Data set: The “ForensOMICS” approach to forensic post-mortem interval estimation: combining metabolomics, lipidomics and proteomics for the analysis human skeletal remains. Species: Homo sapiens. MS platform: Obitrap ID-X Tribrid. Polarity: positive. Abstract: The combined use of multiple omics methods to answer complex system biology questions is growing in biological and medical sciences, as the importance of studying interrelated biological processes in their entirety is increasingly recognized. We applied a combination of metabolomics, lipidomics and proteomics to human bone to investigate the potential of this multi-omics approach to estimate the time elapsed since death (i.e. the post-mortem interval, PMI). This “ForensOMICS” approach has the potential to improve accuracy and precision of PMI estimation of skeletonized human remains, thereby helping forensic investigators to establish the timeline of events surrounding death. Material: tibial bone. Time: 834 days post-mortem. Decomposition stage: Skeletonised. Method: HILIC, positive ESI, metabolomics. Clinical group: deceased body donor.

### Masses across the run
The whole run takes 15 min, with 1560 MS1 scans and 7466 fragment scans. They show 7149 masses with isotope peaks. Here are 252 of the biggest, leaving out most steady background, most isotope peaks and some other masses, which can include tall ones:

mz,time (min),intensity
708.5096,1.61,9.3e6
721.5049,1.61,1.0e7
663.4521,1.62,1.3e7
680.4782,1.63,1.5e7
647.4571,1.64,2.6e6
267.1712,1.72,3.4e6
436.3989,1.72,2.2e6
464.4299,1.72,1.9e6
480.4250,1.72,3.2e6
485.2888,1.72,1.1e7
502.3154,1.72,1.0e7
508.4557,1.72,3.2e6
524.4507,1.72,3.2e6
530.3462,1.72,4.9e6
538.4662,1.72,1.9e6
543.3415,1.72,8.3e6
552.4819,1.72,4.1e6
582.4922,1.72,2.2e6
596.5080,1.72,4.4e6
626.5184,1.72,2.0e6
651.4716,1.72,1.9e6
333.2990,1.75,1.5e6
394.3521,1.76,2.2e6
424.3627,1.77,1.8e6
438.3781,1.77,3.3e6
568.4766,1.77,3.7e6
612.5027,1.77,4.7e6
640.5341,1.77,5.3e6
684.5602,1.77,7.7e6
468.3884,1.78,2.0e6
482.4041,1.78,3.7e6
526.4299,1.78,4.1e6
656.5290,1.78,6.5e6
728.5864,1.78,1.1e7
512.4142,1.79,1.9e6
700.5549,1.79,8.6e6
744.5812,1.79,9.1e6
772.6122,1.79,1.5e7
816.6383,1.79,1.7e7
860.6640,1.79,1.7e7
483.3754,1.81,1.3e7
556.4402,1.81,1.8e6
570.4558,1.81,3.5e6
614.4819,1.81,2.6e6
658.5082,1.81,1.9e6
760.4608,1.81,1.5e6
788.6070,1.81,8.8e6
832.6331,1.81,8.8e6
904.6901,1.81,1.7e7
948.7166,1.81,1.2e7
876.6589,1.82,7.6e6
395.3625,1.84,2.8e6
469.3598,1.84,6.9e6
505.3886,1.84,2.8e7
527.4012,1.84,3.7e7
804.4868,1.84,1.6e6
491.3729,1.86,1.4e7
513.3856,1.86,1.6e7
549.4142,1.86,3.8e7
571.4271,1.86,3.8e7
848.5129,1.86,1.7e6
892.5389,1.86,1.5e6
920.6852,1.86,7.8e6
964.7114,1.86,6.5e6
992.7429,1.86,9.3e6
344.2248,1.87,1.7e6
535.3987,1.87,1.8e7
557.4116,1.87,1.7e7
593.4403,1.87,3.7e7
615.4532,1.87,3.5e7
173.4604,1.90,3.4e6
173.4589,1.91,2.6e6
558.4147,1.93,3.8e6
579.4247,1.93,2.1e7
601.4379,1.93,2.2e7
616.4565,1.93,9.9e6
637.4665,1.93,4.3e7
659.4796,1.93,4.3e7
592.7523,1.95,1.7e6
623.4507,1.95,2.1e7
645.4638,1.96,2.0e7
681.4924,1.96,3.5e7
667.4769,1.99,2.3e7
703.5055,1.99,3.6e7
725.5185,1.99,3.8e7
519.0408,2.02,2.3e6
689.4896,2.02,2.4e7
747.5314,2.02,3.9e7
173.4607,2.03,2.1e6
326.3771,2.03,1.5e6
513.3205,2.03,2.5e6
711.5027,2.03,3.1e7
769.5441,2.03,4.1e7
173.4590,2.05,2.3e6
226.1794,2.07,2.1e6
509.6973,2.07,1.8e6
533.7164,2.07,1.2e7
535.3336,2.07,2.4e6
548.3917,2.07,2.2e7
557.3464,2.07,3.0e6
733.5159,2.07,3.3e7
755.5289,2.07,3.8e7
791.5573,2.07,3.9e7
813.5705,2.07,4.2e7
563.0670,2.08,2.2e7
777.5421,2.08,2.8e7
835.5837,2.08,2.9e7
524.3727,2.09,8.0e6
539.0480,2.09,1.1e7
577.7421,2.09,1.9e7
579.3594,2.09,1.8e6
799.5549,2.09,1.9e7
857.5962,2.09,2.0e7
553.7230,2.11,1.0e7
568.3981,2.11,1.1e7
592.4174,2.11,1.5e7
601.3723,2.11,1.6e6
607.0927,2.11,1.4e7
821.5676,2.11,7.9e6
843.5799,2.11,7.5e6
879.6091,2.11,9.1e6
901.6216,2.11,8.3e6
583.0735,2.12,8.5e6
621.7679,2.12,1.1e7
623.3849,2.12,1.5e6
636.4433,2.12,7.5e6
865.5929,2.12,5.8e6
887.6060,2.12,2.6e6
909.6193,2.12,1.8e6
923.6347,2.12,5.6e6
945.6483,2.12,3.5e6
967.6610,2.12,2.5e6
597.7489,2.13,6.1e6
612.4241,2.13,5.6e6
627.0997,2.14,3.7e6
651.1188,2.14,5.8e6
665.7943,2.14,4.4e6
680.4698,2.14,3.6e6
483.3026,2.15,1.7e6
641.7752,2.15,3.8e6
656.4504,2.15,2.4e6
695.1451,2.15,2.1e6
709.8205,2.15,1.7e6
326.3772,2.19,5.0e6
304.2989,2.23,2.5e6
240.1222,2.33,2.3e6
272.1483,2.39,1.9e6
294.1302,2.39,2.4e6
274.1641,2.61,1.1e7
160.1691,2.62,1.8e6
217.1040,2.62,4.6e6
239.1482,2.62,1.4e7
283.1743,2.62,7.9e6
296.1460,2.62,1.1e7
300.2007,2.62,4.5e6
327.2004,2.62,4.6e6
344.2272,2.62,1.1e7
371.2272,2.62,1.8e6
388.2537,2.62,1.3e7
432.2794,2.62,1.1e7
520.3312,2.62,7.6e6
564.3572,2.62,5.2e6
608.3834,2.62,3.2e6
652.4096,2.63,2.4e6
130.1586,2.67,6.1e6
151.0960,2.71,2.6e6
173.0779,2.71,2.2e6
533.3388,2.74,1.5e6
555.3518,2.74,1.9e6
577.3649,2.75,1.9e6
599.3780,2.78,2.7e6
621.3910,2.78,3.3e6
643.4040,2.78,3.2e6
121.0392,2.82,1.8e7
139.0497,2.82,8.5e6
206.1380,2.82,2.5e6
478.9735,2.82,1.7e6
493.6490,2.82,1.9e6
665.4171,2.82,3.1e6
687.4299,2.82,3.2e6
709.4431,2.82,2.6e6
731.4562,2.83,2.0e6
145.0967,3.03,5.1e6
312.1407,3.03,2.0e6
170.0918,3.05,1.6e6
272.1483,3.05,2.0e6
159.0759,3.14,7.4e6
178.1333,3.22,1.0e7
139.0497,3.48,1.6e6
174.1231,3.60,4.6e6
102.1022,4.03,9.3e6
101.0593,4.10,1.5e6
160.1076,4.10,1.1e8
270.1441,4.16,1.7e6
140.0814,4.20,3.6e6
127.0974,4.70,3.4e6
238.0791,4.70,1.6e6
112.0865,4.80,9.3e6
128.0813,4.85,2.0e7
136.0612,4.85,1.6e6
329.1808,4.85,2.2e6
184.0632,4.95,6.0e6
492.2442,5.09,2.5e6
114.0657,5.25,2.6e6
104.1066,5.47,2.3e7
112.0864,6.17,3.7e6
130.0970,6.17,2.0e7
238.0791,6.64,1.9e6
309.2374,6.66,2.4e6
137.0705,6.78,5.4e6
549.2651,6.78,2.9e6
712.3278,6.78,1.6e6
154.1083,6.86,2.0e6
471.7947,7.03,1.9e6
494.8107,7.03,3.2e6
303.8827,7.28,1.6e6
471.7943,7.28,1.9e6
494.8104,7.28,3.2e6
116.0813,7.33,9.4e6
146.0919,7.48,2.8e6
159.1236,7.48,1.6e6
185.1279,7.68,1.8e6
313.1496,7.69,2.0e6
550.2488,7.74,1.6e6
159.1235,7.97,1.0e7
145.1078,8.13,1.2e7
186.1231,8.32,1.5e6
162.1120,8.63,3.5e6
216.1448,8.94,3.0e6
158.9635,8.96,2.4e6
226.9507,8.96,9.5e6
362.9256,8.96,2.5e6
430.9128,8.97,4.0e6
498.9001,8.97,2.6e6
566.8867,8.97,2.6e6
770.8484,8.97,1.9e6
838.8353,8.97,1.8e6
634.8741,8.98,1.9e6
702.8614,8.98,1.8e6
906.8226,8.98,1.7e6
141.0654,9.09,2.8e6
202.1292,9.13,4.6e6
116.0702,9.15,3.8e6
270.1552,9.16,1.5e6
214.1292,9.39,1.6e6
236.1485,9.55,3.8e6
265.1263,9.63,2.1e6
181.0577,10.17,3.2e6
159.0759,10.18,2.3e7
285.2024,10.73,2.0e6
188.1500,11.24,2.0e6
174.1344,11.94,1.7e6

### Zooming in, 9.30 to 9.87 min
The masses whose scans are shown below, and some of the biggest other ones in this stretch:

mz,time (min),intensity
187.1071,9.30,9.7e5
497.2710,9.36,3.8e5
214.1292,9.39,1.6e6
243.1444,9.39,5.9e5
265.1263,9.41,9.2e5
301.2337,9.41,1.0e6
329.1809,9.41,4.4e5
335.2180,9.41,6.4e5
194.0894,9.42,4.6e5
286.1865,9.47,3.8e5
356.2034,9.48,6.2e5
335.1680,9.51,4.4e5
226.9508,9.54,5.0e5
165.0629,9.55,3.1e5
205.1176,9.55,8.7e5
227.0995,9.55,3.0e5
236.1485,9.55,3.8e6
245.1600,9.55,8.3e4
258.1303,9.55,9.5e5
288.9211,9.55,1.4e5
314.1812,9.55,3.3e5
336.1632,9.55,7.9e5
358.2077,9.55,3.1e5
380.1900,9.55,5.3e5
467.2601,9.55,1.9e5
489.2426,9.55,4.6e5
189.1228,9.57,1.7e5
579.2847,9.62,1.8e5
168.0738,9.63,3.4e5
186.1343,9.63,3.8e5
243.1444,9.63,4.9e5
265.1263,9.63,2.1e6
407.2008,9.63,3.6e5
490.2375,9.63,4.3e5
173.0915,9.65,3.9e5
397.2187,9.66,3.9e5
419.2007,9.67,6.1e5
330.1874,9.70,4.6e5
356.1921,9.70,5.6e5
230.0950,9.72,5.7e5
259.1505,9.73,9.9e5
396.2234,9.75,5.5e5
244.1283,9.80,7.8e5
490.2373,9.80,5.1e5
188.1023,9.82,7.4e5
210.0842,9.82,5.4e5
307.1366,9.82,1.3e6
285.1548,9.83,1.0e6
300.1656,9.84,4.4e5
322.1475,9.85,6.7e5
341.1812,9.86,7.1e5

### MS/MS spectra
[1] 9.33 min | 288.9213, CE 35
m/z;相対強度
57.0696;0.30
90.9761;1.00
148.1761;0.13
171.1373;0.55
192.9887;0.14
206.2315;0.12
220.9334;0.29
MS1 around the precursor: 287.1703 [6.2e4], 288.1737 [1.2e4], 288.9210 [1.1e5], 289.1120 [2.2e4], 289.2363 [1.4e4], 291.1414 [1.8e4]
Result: No formula scored well. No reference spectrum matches.

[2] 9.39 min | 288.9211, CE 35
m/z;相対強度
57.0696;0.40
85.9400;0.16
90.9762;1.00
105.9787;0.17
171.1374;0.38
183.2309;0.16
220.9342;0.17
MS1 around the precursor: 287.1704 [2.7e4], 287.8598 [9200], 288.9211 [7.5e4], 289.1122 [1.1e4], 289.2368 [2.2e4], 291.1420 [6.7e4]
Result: No formula scored well. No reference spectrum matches.

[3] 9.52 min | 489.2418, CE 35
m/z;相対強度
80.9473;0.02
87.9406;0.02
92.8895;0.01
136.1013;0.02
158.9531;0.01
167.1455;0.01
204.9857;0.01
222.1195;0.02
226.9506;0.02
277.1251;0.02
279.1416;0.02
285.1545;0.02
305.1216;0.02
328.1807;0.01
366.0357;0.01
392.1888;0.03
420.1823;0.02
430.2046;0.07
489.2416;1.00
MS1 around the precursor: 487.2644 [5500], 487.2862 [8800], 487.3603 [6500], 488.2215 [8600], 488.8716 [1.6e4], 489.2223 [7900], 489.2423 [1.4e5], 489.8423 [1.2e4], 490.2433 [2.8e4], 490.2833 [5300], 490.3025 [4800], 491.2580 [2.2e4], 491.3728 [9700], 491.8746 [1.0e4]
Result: No formula scored well. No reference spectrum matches.

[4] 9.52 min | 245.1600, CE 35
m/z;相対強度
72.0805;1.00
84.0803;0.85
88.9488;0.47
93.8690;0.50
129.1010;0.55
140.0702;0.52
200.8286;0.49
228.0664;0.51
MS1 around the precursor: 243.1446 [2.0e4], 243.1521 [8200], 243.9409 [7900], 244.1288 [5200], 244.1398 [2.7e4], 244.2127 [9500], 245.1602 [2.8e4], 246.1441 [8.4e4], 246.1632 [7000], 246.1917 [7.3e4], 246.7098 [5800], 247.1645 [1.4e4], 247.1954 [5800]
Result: Best ion formula, uncertain: C10H21N4O3+. This scan alone may not settle the call.
Peaks:
- 140.0702 C7H10NO2+ (loss of C3H11N3O)
- 129.1010 C6H13N2O+ (loss of C4H8N2O2)
- 84.0803 C5H10N+ (loss of C5H11N3O3)
- 72.0805 C4H10N+ (loss of C6H11N3O3)

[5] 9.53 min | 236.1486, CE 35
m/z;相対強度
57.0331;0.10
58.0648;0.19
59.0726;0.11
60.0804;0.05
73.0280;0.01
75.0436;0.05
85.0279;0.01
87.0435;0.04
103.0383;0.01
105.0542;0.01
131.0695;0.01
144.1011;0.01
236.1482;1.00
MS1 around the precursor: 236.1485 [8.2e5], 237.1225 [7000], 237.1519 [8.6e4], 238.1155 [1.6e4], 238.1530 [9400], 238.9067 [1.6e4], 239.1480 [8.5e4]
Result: Ion formula C10H22NO5+; adduct and structure open. Likely class: Carboxylic acids and derivatives.
Peaks:
- 236.1482 C10H22NO5+ (precursor)
- 131.0695 C6H11O3+ (loss of C4H11NO2)
- 103.0383 C4H7O3+ (loss of C6H15NO2)
- 87.0435 C4H7O2+ (loss of C6H15NO3)
- 85.0279 C4H5O2+
- 75.0436 C3H7O2+ (loss of C7H15NO3)
- 73.0280 C3H5O2+ (loss of C7H17NO3)
- 60.0804 C3H10N+ (loss of C7H12O5)
- 58.0648 C3H8N+ (loss of C7H14O5)
- 57.0331 C3H5O+ (loss of C7H17NO4)

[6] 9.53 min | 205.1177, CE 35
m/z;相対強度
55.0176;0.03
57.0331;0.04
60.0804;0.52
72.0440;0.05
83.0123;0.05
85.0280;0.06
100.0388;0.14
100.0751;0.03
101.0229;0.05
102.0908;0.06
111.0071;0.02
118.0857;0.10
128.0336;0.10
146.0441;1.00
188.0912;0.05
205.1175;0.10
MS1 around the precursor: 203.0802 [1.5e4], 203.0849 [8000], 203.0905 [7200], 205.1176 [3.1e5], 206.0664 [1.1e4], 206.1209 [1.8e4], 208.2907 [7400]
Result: Ion formula C8H17N2O4+; adduct and structure open.
Peaks:
- 205.1175 C8H17N2O4+ (precursor)
- 188.0912 C8H14NO4+ (loss of NH3)
- 146.0441 C5H8NO4+ (loss of C3H9N)
- 128.0336 C5H6NO3+
- 118.0857 C5H12NO2+ (loss of C3H5NO2)
- 102.0908 C5H12NO+ (loss of C3H5NO3)
- 101.0229 C4H5O3+ (loss of C4H12N2O)
- 100.0388 C4H6NO2+ (loss of C4H11NO2)
- 85.0280 C4H5O2+ (loss of C4H12N2O2)
- 83.0123 C4H3O2+
- 72.0440 C3H6NO+ (loss of C5H11NO3)
- 60.0804 C3H10N+ (loss of C5H7NO4)
- 57.0331 C3H5O+ (loss of C5H12N2O3)

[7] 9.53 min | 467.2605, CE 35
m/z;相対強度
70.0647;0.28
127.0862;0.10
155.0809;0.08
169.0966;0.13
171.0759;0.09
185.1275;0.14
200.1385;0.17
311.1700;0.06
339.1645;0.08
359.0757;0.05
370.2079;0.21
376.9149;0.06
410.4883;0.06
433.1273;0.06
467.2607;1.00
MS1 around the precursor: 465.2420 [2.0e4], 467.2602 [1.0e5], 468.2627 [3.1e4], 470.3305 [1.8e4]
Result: No formula scored well. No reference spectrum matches.

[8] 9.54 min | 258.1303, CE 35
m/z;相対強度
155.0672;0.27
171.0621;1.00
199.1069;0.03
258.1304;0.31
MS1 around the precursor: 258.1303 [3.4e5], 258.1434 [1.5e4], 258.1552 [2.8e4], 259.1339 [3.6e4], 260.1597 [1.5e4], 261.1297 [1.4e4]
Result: Ion formula C10H21NNaO5+; adduct and structure open.
Peaks:
- 258.1304 C10H21NNaO5+ (precursor)
- 171.0621 C6H12NaO4+ (loss of C4H9NO)
- 155.0672 C6H12NaO3+ (loss of C4H9NO2)

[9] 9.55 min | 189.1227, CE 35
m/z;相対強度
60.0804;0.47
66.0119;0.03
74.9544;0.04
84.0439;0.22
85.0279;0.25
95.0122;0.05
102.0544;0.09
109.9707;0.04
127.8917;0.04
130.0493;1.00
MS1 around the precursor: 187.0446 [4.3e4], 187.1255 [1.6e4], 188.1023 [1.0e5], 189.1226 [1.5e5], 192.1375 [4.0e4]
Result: Ion formula C8H17N2O3+; adduct and structure open.
Peaks:
- 130.0493 C5H8NO3+ (loss of C3H9N)
- 102.0544 C4H8NO2+ (loss of C4H9NO)
- 95.0122 C5H3O2+
- 85.0279 C4H5O2+ (loss of C4H12N2O)
- 84.0439 C4H6NO+ (loss of C4H11NO2)
- 60.0804 C3H10N+ (loss of C5H7NO3)

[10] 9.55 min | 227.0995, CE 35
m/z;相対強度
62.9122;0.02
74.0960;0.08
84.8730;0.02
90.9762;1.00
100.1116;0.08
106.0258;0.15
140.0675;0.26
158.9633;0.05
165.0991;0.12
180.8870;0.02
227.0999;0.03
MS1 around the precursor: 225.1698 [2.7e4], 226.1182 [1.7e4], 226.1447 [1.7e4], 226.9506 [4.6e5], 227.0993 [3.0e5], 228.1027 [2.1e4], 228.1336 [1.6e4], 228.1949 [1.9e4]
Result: Ion formula C8H16N2NaO4+; adduct and structure open. Another ion of the same compound would help confirm this. Much of the strong signal is not assigned to this ion. The spectrum may be mixed.

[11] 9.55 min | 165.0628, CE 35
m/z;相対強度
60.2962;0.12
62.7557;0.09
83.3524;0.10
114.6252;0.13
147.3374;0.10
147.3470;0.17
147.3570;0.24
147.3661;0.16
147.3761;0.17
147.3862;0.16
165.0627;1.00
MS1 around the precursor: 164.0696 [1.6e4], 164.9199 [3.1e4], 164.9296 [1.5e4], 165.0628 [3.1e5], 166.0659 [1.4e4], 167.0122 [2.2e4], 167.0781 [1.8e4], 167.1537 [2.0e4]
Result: Best ion formula, uncertain: C6H10N2NaO2+. This scan alone may not settle the call. Much of the strong signal is not assigned to this ion.

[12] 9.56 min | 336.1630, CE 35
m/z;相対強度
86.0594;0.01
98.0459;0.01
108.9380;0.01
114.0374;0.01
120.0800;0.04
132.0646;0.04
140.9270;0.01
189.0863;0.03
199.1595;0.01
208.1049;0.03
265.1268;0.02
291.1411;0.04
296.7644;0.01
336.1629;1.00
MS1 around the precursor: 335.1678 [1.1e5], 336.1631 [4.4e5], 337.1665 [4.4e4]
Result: C13H23N5NaO4+; most likely C13H23N5O4 as [M+Na]+. No structure assigned. Another ion of the same compound would help confirm this.
Peaks:
- 336.1629 C13H23N5NaO4+ (precursor)
- 291.1411 C12H20N4NaO3+ (loss of CH3NO)
- 208.1049 C8H15N3NaO2+ (loss of C5H8N2O2)
- 189.0863 C7H13N2O4+ (loss of C6H10N3Na)
- 132.0646 C5H10NO3+
- 120.0800 C8H10N+
- 86.0594 C4H8NO+

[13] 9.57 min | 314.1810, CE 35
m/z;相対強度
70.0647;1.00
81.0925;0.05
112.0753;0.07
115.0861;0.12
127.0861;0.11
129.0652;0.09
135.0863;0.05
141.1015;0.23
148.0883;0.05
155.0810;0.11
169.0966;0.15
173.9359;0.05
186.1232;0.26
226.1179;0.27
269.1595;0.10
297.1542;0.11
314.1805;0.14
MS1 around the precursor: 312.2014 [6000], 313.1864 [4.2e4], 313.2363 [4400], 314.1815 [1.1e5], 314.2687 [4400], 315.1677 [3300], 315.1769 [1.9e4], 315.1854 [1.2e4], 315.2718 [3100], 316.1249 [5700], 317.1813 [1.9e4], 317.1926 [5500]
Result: Elutes with scan 12, and the two masses fit one molecule, C13H23N5O4, as [M+Na]+ there and [M+H]+ here. The ion is then C13H24N5O4+.
Peaks:
- 314.1805 C13H24N5O4+ (precursor)
- 297.1542 C13H21N4O4+ (loss of NH3)
- 269.1595 C12H21N4O3+ (loss of CH3NO)
- 226.1179 C10H16N3O3+ (loss of C3H8N2O)
- 186.1232 C8H16N3O2+ (loss of C5H8N2O2)
- 169.0966 C8H13N2O2+ (loss of C5H11N3O2)
- 155.0810 C7H11N2O2+ (loss of C6H13N3O2)
- 141.1015 C7H13N2O+ (loss of C6H11N3O3)
- 129.0652 C5H9N2O2+ (loss of C8H15N3O2)
- 127.0861 C6H11N2O+ (loss of C7H13N3O3)
- 115.0861 C5H11N2O+ (loss of C8H13N3O3)
- 112.0753 C6H10NO+
- 70.0647 C4H8N+
Chance of each structure for C13H23N5O4 [M+H]+:
- 8% CC(N)C(=O)NCC(=O)N1CCCC1C(=O)NC(C)C(N)=O (in silico)
- 7% CC(NC(=O)C1CCCN1C(=O)C(C)NC(=O)CN)C(N)=O (in silico)
- 85% something else

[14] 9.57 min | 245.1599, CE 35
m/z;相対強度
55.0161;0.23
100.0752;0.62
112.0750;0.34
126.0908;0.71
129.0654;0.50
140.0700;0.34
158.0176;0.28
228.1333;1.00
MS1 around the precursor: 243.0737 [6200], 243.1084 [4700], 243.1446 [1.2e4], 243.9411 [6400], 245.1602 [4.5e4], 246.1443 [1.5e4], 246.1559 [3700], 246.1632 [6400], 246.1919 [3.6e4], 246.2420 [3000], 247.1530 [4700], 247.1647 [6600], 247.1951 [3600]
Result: Best ion formula, uncertain: C10H21N4O3+.
Peaks:
- 228.1333 C10H18N3O3+ (loss of NH3)
- 140.0700 C7H10NO2+ (loss of C3H11N3O)
- 129.0654 C5H9N2O2+ (loss of C5H12N2O)
- 126.0908 C7H12NO+ (loss of C3H9N3O2)
- 112.0750 C6H10NO+ (loss of C4H11N3O2)
- 100.0752 C5H10NO+ (loss of C5H11N3O2)

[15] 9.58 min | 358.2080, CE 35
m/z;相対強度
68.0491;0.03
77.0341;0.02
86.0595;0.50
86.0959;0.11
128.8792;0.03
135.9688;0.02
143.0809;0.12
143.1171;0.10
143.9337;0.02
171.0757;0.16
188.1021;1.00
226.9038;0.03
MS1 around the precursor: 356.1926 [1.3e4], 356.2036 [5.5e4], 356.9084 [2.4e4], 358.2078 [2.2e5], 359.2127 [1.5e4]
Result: C15H28N5O5+; most likely C15H27N5O5 as [M+H]+. No structure assigned. Likely class: Carboxylic acids and derivatives.
Peaks:
- 188.1021 C7H14N3O3+ (loss of C8H14N2O2)
- 171.0757 C7H11N2O3+ (loss of C8H17N3O2)
- 143.1171 C7H15N2O+
- 143.0809 C6H11N2O2+
- 86.0959 C5H12N+
- 86.0595 C4H8NO+
Chance of each structure for C15H27N5O5 [M+H]+:
- 13% CC(C)CC(NC(=O)CN)C(=O)N1CC(O)CC1C(=O)NCC(N)=O (in silico)
- 87% something else

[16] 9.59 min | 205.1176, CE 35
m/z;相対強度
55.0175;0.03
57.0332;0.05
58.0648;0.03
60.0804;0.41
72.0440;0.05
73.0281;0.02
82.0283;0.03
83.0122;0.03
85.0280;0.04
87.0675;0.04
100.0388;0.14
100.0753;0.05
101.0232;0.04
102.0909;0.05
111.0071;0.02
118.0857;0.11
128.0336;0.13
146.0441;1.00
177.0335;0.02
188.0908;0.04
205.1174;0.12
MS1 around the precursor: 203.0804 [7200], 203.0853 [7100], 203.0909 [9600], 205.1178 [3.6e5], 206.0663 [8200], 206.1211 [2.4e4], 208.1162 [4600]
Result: Ion formula C8H17N2O4+; adduct and structure open.
Peaks:
- 205.1174 C8H17N2O4+ (precursor)
- 146.0441 C5H8NO4+ (loss of C3H9N)
- 128.0336 C5H6NO3+
- 118.0857 C5H12NO2+ (loss of C3H5NO2)
- 102.0909 C5H12NO+ (loss of C3H5NO3)
- 100.0753 C5H10NO+ (loss of C3H7NO3)
- 100.0388 C4H6NO2+ (loss of C4H11NO2)
- 72.0440 C3H6NO+ (loss of C5H11NO3)
- 60.0804 C3H10N+ (loss of C5H7NO4)
- 57.0332 C3H5O+ (loss of C5H12N2O3)

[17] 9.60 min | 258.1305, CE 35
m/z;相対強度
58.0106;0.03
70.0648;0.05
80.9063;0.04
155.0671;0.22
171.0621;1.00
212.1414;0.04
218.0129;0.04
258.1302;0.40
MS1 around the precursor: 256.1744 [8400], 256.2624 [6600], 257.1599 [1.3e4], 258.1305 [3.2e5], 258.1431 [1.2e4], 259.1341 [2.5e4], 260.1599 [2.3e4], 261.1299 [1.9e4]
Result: Ion formula C10H21NNaO5+; adduct and structure open.
Peaks:
- 258.1302 C10H21NNaO5+ (precursor)
- 171.0621 C6H12NaO4+ (loss of C4H9NO)
- 155.0671 C6H12NaO3+ (loss of C4H9NO2)
- 70.0648 C4H8N+ (loss of C6H13NaO5)

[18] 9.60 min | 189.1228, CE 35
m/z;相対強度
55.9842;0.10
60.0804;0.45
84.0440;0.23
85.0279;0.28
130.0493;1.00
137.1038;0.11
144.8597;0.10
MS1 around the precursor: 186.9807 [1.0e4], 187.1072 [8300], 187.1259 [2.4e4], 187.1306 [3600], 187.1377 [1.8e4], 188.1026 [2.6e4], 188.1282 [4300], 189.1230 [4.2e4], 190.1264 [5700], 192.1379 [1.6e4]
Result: Ion formula C8H17N2O3+; adduct and structure open.
Peaks:
- 130.0493 C5H8NO3+ (loss of C3H9N)
- 85.0279 C4H5O2+ (loss of C4H12N2O)
- 84.0440 C4H6NO+ (loss of C4H11NO2)
- 60.0804 C3H10N+ (loss of C5H7NO3)

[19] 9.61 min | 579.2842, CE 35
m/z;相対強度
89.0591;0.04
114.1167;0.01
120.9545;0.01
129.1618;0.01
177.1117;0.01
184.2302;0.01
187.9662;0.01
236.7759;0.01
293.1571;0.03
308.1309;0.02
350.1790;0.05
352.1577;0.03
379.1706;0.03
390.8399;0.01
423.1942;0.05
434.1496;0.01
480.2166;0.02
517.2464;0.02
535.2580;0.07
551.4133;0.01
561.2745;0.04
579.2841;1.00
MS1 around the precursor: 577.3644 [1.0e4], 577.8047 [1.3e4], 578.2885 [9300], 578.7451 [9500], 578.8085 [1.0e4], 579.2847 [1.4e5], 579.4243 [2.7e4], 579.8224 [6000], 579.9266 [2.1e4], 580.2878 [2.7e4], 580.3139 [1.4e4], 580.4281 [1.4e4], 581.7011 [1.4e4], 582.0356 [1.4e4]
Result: No formula scored well. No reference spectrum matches.

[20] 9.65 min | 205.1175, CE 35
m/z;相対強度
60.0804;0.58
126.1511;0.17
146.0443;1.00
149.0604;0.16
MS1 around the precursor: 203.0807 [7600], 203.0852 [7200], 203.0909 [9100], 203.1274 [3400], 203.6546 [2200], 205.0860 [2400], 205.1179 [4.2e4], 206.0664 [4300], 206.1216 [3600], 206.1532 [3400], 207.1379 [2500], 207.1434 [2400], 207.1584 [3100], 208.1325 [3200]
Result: Ion formula C8H17N2O4+; adduct and structure open. Likely class: Carboxylic acids and derivatives.
Peaks:
- 146.0443 C5H8NO4+ (loss of C3H9N)
- 60.0804 C3H10N+ (loss of C5H7NO4)

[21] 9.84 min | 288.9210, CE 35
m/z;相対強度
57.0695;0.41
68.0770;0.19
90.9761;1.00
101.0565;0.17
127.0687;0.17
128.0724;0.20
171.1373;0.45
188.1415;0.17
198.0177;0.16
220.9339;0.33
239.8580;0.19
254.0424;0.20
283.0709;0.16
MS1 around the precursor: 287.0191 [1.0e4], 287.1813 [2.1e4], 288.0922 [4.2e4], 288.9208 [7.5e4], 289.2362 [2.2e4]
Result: No formula scored well. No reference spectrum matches.

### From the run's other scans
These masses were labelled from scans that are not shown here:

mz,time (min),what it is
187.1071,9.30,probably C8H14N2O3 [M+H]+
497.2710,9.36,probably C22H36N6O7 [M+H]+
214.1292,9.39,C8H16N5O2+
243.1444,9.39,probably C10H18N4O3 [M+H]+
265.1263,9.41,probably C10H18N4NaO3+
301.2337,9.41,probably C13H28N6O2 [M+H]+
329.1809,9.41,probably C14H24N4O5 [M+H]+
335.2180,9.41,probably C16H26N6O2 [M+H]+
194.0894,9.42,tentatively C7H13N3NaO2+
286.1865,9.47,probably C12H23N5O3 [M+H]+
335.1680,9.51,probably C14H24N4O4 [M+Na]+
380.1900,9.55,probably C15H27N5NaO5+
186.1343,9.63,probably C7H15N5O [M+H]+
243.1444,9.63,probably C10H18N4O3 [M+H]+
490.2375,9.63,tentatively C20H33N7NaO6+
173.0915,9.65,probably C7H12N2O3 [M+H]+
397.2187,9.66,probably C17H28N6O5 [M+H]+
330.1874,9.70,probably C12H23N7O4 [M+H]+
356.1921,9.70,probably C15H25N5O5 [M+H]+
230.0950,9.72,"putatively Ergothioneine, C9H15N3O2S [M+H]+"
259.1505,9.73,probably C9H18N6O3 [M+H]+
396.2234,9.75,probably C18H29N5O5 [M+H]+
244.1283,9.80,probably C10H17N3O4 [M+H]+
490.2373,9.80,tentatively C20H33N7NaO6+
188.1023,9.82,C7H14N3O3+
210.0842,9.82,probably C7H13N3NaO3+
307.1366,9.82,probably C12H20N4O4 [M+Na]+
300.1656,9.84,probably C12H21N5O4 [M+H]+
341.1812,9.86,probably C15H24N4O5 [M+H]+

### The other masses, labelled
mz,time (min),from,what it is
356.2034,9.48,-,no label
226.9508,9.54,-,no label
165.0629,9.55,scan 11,tentatively C6H10N2NaO2+ (the spectrum may be mixed)
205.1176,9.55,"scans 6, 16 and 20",C8H17N2O4+
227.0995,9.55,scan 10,probably C8H16N2NaO4+ (the spectrum may be mixed)
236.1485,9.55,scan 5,C10H22NO5+
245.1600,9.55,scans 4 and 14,tentatively C10H21N4O3+
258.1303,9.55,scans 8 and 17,C10H21NNaO5+
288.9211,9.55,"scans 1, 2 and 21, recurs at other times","no label (perhaps background, or a peak's tail)"
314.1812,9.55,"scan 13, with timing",probably [M+H]+ of the molecule that gives 336.1632 (C13H23N5O4)
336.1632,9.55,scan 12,probably C13H23N5O4 [M+Na]+
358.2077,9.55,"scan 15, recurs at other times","probably C15H27N5O5 [M+H]+ (perhaps background, or a peak's tail)"
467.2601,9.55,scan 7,no label
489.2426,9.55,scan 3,no label
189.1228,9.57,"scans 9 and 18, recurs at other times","C8H17N2O3+ (perhaps background, or a peak's tail)"
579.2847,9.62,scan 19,no label
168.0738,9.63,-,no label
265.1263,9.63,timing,probably [M+Na]+ of the molecule that gives 243.1444 (C10H18N4O3)
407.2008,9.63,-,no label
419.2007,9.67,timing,probably [M+Na]+ of the molecule that gives 397.2187 (C17H28N6O5)
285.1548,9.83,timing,probably [M+H]+ of the molecule that gives 307.1366 (C12H20N4O4)
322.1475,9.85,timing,probably [M+Na]+ of the molecule that gives 300.1656 (C12H21N5O4)

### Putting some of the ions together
- At 9.55 min, 2 masses probably come from one molecule, C13H23N5O4: 336.1632 [M+Na]+ and 314.1812 [M+H]+.
- At 9.63 min, 2 masses probably come from one molecule, C10H18N4O3: 243.1444 [M+H]+ and 265.1263 [M+Na]+.
- At 9.66 min, 2 masses probably come from one molecule, C17H28N6O5: 397.2187 [M+H]+ and 419.2007 [M+Na]+.
- At 9.82 min, 2 masses probably come from one molecule, C12H20N4O4: 307.1366 [M+Na]+ and 285.1548 [M+H]+.
- At 9.84 min, 2 masses probably come from one molecule, C12H21N5O4: 300.1656 [M+H]+ and 322.1475 [M+Na]+.